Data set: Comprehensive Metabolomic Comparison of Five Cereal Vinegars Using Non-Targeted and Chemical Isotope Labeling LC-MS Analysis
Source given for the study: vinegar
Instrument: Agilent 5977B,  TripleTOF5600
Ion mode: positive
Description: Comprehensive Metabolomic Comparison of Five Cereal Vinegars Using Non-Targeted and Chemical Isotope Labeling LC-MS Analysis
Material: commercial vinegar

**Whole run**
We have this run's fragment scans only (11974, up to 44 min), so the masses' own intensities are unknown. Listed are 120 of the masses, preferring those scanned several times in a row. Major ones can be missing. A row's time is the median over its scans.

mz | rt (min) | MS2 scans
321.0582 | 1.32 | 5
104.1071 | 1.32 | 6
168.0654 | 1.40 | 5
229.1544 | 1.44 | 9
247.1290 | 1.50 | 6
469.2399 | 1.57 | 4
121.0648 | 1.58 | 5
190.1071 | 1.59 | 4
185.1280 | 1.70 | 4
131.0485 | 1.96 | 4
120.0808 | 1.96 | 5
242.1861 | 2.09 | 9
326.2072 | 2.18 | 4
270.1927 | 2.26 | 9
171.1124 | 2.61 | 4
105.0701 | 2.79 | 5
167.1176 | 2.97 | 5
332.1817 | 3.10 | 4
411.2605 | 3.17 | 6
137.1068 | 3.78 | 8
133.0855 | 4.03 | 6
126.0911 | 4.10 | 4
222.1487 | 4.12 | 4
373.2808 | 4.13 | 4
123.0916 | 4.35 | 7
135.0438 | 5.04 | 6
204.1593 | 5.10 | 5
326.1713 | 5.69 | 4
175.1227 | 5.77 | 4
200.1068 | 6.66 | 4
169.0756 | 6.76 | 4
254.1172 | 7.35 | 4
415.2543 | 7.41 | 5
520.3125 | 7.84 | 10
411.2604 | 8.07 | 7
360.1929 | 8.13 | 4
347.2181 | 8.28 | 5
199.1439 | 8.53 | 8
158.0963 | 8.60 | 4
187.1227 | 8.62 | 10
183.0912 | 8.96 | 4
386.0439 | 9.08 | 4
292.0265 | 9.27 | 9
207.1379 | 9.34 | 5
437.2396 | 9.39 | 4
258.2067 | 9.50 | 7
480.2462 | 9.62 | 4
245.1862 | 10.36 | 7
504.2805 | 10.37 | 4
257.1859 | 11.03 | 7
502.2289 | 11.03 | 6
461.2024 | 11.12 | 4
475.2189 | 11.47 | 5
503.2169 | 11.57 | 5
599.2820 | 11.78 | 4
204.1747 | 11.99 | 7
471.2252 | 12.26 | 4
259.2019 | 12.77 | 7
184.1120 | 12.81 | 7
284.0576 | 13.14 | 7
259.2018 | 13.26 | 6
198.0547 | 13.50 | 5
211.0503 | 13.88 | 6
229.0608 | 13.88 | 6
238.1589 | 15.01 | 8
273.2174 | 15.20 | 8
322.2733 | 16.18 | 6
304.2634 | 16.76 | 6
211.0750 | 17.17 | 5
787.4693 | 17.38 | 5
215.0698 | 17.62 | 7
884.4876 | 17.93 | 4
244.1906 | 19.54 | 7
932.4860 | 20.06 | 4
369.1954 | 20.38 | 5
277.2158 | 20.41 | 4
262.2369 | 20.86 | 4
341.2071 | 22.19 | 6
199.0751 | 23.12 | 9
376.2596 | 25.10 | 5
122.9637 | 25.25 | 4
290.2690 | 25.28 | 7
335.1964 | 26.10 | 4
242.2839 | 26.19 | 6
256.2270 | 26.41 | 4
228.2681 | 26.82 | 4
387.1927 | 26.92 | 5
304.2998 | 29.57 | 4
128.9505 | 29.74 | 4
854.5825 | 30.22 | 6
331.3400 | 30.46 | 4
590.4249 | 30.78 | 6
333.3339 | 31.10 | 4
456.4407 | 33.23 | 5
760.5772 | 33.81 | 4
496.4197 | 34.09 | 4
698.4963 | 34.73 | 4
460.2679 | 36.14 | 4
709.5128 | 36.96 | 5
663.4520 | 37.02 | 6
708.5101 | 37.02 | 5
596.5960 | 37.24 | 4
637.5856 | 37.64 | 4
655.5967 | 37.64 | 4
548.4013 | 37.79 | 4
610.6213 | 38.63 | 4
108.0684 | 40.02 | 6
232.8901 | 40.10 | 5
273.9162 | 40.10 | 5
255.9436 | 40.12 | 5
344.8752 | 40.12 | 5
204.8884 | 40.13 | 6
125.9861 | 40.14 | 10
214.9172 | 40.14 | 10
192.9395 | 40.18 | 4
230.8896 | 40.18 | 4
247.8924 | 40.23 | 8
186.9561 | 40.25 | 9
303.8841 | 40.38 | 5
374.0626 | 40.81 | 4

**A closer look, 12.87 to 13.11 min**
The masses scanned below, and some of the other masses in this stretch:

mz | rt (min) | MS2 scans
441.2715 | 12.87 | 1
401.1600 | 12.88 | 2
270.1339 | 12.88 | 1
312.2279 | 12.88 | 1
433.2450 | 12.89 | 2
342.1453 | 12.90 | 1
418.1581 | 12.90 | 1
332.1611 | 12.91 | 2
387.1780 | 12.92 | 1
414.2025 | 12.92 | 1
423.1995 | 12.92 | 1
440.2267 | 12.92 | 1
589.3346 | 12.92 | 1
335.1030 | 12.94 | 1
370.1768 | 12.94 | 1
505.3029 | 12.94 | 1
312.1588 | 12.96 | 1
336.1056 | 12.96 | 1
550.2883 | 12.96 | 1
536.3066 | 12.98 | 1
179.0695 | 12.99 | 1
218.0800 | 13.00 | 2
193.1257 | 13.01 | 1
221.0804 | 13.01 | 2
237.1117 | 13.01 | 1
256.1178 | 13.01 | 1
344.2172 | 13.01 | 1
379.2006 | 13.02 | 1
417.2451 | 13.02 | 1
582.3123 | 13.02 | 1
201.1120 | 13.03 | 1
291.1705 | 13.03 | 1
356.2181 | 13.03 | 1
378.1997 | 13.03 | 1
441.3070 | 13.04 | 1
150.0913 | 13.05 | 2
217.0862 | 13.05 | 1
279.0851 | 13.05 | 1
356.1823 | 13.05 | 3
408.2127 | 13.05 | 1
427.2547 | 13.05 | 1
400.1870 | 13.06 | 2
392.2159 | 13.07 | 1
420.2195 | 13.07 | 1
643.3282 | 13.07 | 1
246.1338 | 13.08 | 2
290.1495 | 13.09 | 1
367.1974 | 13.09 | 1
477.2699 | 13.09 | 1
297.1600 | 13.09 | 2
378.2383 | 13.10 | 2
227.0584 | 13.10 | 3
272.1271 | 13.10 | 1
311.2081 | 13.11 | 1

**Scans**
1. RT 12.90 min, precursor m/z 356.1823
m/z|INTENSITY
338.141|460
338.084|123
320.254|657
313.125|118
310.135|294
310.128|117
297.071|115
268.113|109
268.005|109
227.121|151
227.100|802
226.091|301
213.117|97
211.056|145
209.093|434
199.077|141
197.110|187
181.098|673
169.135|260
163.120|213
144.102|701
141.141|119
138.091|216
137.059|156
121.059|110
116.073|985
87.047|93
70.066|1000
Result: Low-mass fragments fit 169.135 C9H17N2O+, 70.066 C4H8N+.

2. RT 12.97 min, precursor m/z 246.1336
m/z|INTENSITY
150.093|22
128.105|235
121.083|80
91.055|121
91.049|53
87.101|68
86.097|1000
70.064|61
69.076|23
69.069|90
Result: Candidate ion formulas, none certain: C11H20NO5+ 0.54. If right, neutral C11H19NO5, [M+H]+. If C11H20NO5+: assigned product ions: 91.055 C7H7+, 86.097 C5H12N+, 70.064 C4H8N+, 69.069 C5H9+.

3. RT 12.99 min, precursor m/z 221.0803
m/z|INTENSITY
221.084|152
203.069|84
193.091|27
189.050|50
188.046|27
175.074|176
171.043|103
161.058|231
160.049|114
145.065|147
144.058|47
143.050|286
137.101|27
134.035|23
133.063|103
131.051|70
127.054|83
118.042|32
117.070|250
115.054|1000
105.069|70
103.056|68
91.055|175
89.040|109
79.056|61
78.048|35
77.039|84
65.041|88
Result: Ion C12H13O4+, likely [M+H]+ of C12H12O4; structure open. Confidence 0.87.
Fragment ions: 77.039: C6H5+ | 91.055: C7H7+ | 105.069: C8H9+ | 115.054: C9H7+ | 117.070: C9H9+ | 127.054: C10H7+ (loss of C2H6O4) | 143.050: C10H7O+ (loss of C2H6O3) | 145.065: C10H9O+ (loss of C2H4O3) | 203.069: C12H11O3+ (loss of H2O) | 221.084: C12H13O4+ (precursor)

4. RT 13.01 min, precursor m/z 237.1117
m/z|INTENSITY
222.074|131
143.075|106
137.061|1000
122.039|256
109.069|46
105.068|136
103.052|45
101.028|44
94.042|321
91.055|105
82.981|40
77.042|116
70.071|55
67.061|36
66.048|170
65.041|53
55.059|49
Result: Ion formula probably C13H17O4+. The call may need more than this one scan. Confidence 0.63.
Fragment ions: 91.055: C7H7+ | 94.042: C6H6O+• | 137.061: C8H9O2+

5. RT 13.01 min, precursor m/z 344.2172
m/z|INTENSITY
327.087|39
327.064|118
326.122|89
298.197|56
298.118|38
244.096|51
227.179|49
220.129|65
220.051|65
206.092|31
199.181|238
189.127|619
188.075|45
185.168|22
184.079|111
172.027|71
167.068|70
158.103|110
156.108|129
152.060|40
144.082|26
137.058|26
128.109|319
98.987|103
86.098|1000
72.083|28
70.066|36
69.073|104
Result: Ion C16H30N3O5+, likely [M+H]+ of C16H29N3O5; structure open. Much of the strong signal is not assigned to this ion.

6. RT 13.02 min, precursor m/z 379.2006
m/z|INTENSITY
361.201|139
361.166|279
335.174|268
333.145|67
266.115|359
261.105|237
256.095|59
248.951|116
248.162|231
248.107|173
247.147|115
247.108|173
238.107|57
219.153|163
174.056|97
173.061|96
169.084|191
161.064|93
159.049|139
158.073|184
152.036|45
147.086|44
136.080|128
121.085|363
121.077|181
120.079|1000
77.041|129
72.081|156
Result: Ion C23H27N2O3+, likely [M+H]+ of C23H26N2O3; structure open. Confidence 0.74.
Fragment ions: 72.081: C4H10N+ | 121.077: C7H9N2+ | 158.073: C11H10O+• | 174.056: C10H8NO2+ | 247.108: C13H15N2O3+ | 248.107: C17H14NO+ | 335.174: C21H23N2O2+ (loss of C2H4O) | 361.166: C23H23NO3+•

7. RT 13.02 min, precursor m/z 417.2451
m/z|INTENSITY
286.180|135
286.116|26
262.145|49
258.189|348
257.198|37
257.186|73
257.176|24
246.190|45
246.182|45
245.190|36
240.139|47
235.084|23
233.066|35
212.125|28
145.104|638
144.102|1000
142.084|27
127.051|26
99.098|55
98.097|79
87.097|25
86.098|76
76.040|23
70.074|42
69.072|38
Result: Low-mass fragments fit 98.097 C6H12N+, 86.098 C5H12N+.

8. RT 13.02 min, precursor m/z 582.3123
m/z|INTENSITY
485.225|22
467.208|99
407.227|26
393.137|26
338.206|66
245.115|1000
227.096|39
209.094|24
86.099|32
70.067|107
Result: Ion C27H44N5O9+, likely [M+H]+ of C27H43N5O9; structure open. Confidence 0.88.
Fragment ions: 245.115: C10H17N2O5+

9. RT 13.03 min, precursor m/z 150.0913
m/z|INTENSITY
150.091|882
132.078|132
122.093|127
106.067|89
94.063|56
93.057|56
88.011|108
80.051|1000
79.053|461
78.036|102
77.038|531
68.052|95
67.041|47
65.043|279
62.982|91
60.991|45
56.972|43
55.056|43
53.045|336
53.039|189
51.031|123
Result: The ion is C9H12NO+.

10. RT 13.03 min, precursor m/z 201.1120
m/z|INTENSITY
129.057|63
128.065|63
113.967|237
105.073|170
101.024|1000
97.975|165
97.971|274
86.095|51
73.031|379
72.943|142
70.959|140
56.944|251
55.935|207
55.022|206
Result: Ion formula probably C10H17O4+. Much of the strong signal is not assigned to this ion.

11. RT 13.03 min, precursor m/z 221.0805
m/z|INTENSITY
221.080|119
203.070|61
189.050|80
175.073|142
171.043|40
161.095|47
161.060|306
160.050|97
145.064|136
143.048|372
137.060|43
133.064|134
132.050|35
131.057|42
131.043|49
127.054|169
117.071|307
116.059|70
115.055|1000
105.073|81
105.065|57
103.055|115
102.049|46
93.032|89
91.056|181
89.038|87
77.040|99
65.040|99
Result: Ion C12H13O4+, likely [M+H]+ of C12H12O4; structure open. Confidence 0.85.
Fragment ions: 65.040: C5H5+ | 77.040: C6H5+ | 89.038: C7H5+ | 103.055: C8H7+ | 115.055: C9H7+ | 117.071: C9H9+ | 127.054: C10H7+ (loss of C2H6O4) | 133.064: C9H9O+ (loss of C3H4O3) | 137.060: C8H9O2+ (loss of C4H4O2) | 145.064: C10H9O+ (loss of C2H4O3) | 161.060: C10H9O2+ (loss of C2H4O2) | 171.043: C11H7O2+ | 203.070: C12H11O3+ (loss of H2O) | 221.080: C12H13O4+ (precursor)

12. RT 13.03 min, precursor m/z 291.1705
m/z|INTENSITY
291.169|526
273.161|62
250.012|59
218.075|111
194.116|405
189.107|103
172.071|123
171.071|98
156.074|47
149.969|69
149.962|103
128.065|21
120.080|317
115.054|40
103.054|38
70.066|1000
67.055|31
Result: Low-mass fragments fit 70.066 C4H8N+.

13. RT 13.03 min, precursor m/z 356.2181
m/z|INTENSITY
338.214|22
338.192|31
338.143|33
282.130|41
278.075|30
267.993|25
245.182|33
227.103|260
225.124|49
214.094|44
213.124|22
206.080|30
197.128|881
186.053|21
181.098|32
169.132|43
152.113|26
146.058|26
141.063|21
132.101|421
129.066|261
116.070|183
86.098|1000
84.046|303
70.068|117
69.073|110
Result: The ion is C17H30N3O5+. Confidence 1.00.
Fragment ions: 84.046: C4H6NO+ | 116.070: C5H10NO2+ | 129.066: C5H9N2O2+ | 132.101: C6H14NO2+ | 197.128: C10H17N2O2+ | 225.124: C11H17N2O3+ | 227.103: C10H15N2O4+

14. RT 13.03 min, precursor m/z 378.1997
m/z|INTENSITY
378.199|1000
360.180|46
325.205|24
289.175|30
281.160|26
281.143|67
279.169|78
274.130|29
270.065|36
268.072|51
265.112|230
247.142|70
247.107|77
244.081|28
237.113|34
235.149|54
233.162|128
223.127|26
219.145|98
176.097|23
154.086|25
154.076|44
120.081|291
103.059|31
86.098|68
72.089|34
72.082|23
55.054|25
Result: The ion is C17H29N3NaO5+. Another ion of the same compound would help confirm this. Confidence 0.98.
Fragment ions: 55.054: C4H7+ | 72.082: C4H10N+ | 120.081: C8H10N+ | 154.086: C8H12NO2+ | 233.162: C12H22N2NaO+ | 237.113: C13H17O4+ | 247.107: C11H16N2NaO3+ | 247.142: C12H20N2NaO2+ | 274.130: C13H19N2NaO3+• | 279.169: C13H24N2NaO3+ (loss of C4H5NO2) | 378.199: C17H29N3NaO5+ (precursor)

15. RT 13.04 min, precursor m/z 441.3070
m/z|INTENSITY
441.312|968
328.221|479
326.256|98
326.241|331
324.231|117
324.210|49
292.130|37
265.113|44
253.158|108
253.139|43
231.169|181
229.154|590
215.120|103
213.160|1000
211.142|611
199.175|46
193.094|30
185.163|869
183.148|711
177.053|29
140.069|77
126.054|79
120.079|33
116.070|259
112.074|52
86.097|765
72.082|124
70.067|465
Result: Low-mass fragments fit 116.070 C5H10NO2+, 86.097 C5H12N+.

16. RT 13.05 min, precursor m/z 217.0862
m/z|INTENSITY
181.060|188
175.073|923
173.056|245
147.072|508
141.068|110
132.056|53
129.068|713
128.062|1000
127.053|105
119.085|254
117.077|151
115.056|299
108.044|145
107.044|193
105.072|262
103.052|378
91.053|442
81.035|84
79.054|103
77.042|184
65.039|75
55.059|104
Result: Ion formula probably C13H13O3+. Much of the strong signal is not assigned to this ion.

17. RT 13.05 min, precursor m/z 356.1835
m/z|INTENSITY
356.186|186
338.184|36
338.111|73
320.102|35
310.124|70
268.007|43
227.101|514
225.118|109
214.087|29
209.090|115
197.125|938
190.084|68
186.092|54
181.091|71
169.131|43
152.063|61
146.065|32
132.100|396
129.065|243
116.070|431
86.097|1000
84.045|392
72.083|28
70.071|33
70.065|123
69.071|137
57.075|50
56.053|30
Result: Ion formula probably C16H26N3O6+. A better scan would help confirm this.

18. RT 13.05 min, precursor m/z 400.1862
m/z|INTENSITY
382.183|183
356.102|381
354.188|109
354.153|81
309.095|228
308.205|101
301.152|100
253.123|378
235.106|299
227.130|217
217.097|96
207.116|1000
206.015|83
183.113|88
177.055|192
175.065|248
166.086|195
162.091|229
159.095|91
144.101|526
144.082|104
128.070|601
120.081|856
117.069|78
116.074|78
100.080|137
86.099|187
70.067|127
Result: Ion C21H26N3O5+, likely [M+H]+ of C21H25N3O5; structure open. Confidence 0.81.
Fragment ions: 120.081: C8H10N+ | 128.070: C6H10NO2+ | 144.082: C10H10N+ | 162.091: C10H12NO+ | 166.086: C9H12NO2+ | 177.055: C10H9O3+ | 183.113: C9H15N2O2+ | 207.116: C16H15+ | 217.097: C12H13N2O2+ | 227.130: C15H17NO+• | 253.123: C17H17O2+
Structure candidates for C21H25N3O5 [M+H]+, most likely first: Ser-Phe-Phe, NC(CO)C(=O)NC(Cc1ccccc1)C(=O)NC(Cc1ccccc1)C(=O)O, p=0.19 | Phe-Ser-Phe, NC(Cc1ccccc1)C(=O)NC(CO)C(=O)NC(Cc1ccccc1)C(=O)O, p=0.11 | Ala-Tyr-Phe, CC(N)C(=O)NC(Cc1ccc(O)cc1)C(=O)NC(Cc1ccccc1)C(=O)O, p=0.09 | NCC(O)C(=O)NC(Cc1ccccc1)C(=O)NC(Cc1ccccc1)C(=O)O, p=0.09 | other, p=0.52

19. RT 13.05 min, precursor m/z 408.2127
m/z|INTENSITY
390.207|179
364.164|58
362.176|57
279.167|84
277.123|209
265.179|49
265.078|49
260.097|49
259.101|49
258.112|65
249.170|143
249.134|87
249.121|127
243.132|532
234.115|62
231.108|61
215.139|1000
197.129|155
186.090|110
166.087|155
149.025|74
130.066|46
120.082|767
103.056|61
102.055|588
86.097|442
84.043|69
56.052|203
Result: [M+H]+ of C20H29N3O6; a weak lead is Ile-Glu-Phe, CCC(C)C(N)C(=O)NC(CCC(=O)O)C(=O)NC(Cc1ccccc1)C(=O)O or something close to it. Confidence 0.52.
Fragment ions: 86.097: C5H12N+ | 102.055: C4H8NO2+ | 120.082: C8H10N+ | 130.066: C9H8N+ | 149.025: C8H5O3+ | 166.087: C9H12NO2+ | 197.129: C10H17N2O2+ | 215.139: C10H19N2O3+ | 249.134: C11H21O6+ | 249.170: C12H25O5+ | 258.112: C15H16NO3+ | 277.123: C19H17O2+
Structure candidates for C20H29N3O6 [M+H]+, most likely first: Ile-Glu-Phe, CCC(C)C(N)C(=O)NC(CCC(=O)O)C(=O)NC(Cc1ccccc1)C(=O)O, p=0.17 | Leu-Glu-Phe, CC(C)CC(N)C(=O)NC(CCC(=O)O)C(=O)NC(Cc1ccccc1)C(=O)O, p=0.09 | Glu-Ile-Phe, CCC(C)C(NC(=O)C(N)CCC(=O)O)C(=O)NC(Cc1ccccc1)C(=O)O, p=0.04 | other, p=0.70

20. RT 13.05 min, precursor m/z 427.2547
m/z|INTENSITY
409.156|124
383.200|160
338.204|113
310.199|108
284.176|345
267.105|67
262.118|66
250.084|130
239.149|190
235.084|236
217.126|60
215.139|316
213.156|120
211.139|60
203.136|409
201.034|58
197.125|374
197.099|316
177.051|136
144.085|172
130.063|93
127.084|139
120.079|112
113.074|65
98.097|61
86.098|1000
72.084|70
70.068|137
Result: Low-mass fragments fit 98.097 C6H12N+, 86.098 C5H12N+.

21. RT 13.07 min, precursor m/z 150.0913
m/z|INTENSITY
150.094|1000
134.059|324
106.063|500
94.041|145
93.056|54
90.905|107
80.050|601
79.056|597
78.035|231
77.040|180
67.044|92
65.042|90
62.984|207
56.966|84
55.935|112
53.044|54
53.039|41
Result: Low-mass fragments fit 80.050 C5H6N+, 53.039 C4H5+.

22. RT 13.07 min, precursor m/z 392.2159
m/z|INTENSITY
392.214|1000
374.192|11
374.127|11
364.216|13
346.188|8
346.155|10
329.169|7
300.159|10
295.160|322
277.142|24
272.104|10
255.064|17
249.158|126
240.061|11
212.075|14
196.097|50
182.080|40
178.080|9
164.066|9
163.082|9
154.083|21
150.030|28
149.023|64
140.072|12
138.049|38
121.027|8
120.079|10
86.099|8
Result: Ion C18H31N3NaO5+, likely [M+Na]+ of C18H31N3O5; structure open.

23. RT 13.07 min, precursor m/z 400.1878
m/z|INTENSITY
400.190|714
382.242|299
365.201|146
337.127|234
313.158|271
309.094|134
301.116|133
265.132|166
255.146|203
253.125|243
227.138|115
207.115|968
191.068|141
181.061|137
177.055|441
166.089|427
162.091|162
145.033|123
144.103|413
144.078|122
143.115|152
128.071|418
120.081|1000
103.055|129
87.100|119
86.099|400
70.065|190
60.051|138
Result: Ion formula probably C21H26N3O5+. A better scan would help confirm this.

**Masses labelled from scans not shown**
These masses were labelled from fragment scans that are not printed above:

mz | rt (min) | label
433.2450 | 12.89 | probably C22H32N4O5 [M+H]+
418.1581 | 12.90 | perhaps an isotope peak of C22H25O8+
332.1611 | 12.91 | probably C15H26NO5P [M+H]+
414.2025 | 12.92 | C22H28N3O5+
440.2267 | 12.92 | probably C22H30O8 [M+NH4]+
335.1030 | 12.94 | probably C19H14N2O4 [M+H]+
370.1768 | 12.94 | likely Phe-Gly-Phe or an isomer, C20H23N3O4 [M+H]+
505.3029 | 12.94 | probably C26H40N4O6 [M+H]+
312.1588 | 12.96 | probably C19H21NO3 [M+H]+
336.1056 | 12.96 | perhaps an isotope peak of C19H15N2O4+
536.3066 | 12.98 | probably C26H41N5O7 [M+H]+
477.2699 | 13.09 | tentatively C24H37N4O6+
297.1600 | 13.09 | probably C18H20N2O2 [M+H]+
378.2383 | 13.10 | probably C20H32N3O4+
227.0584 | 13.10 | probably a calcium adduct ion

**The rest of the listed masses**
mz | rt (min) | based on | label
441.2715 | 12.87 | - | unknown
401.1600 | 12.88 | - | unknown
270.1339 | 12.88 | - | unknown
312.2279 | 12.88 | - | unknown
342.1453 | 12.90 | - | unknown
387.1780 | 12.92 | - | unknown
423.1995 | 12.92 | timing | probably [M+H]+ of the molecule that gives 440.2267 (C22H30O8)
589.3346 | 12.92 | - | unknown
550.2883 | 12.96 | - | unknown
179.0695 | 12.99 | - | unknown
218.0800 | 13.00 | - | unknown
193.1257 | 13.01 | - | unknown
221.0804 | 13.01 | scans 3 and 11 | probably C12H12O4 [M+H]+
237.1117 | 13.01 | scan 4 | tentatively C13H17O4+
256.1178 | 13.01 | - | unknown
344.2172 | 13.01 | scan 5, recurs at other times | probably C16H29N3O5 [M+H]+ (the spectrum may be mixed) (perhaps background, or a peak's tail)
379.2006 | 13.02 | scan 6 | probably C23H26N2O3 [M+H]+
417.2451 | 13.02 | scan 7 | unknown
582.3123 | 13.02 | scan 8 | probably C27H43N5O9 [M+H]+
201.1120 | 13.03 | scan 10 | tentatively C10H17O4+ (the spectrum may be mixed)
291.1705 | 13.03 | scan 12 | unknown
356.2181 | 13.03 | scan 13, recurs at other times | C17H30N3O5+ (perhaps background, or a peak's tail)
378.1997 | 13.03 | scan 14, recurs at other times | probably C17H29N3NaO5+ (perhaps background, or a peak's tail)
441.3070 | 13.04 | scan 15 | unknown
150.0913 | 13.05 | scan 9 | probably C9H12NO+
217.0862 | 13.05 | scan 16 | tentatively C13H13O3+ (the spectrum may be mixed)
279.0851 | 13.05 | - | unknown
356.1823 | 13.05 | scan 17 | tentatively C16H26N3O6+
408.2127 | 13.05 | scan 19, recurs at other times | tentatively Ile-Glu-Phe or an isomer, C20H29N3O6 [M+H]+ (perhaps background, or a peak's tail)
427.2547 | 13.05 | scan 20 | unknown
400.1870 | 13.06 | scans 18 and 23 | probably C21H25N3O5 [M+H]+
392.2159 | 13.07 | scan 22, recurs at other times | probably C18H31N3O5 [M+Na]+ (perhaps background, or a peak's tail)
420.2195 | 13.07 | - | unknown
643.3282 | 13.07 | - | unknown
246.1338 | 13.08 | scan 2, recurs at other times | unknown (perhaps background, or a peak's tail)
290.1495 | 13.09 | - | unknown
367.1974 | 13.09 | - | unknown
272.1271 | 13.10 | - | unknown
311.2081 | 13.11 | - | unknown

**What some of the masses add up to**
- At 12.92 min, 2 masses probably come from one molecule, C22H30O8: 440.2267 [M+NH4]+ and 423.1995 [M+H]+.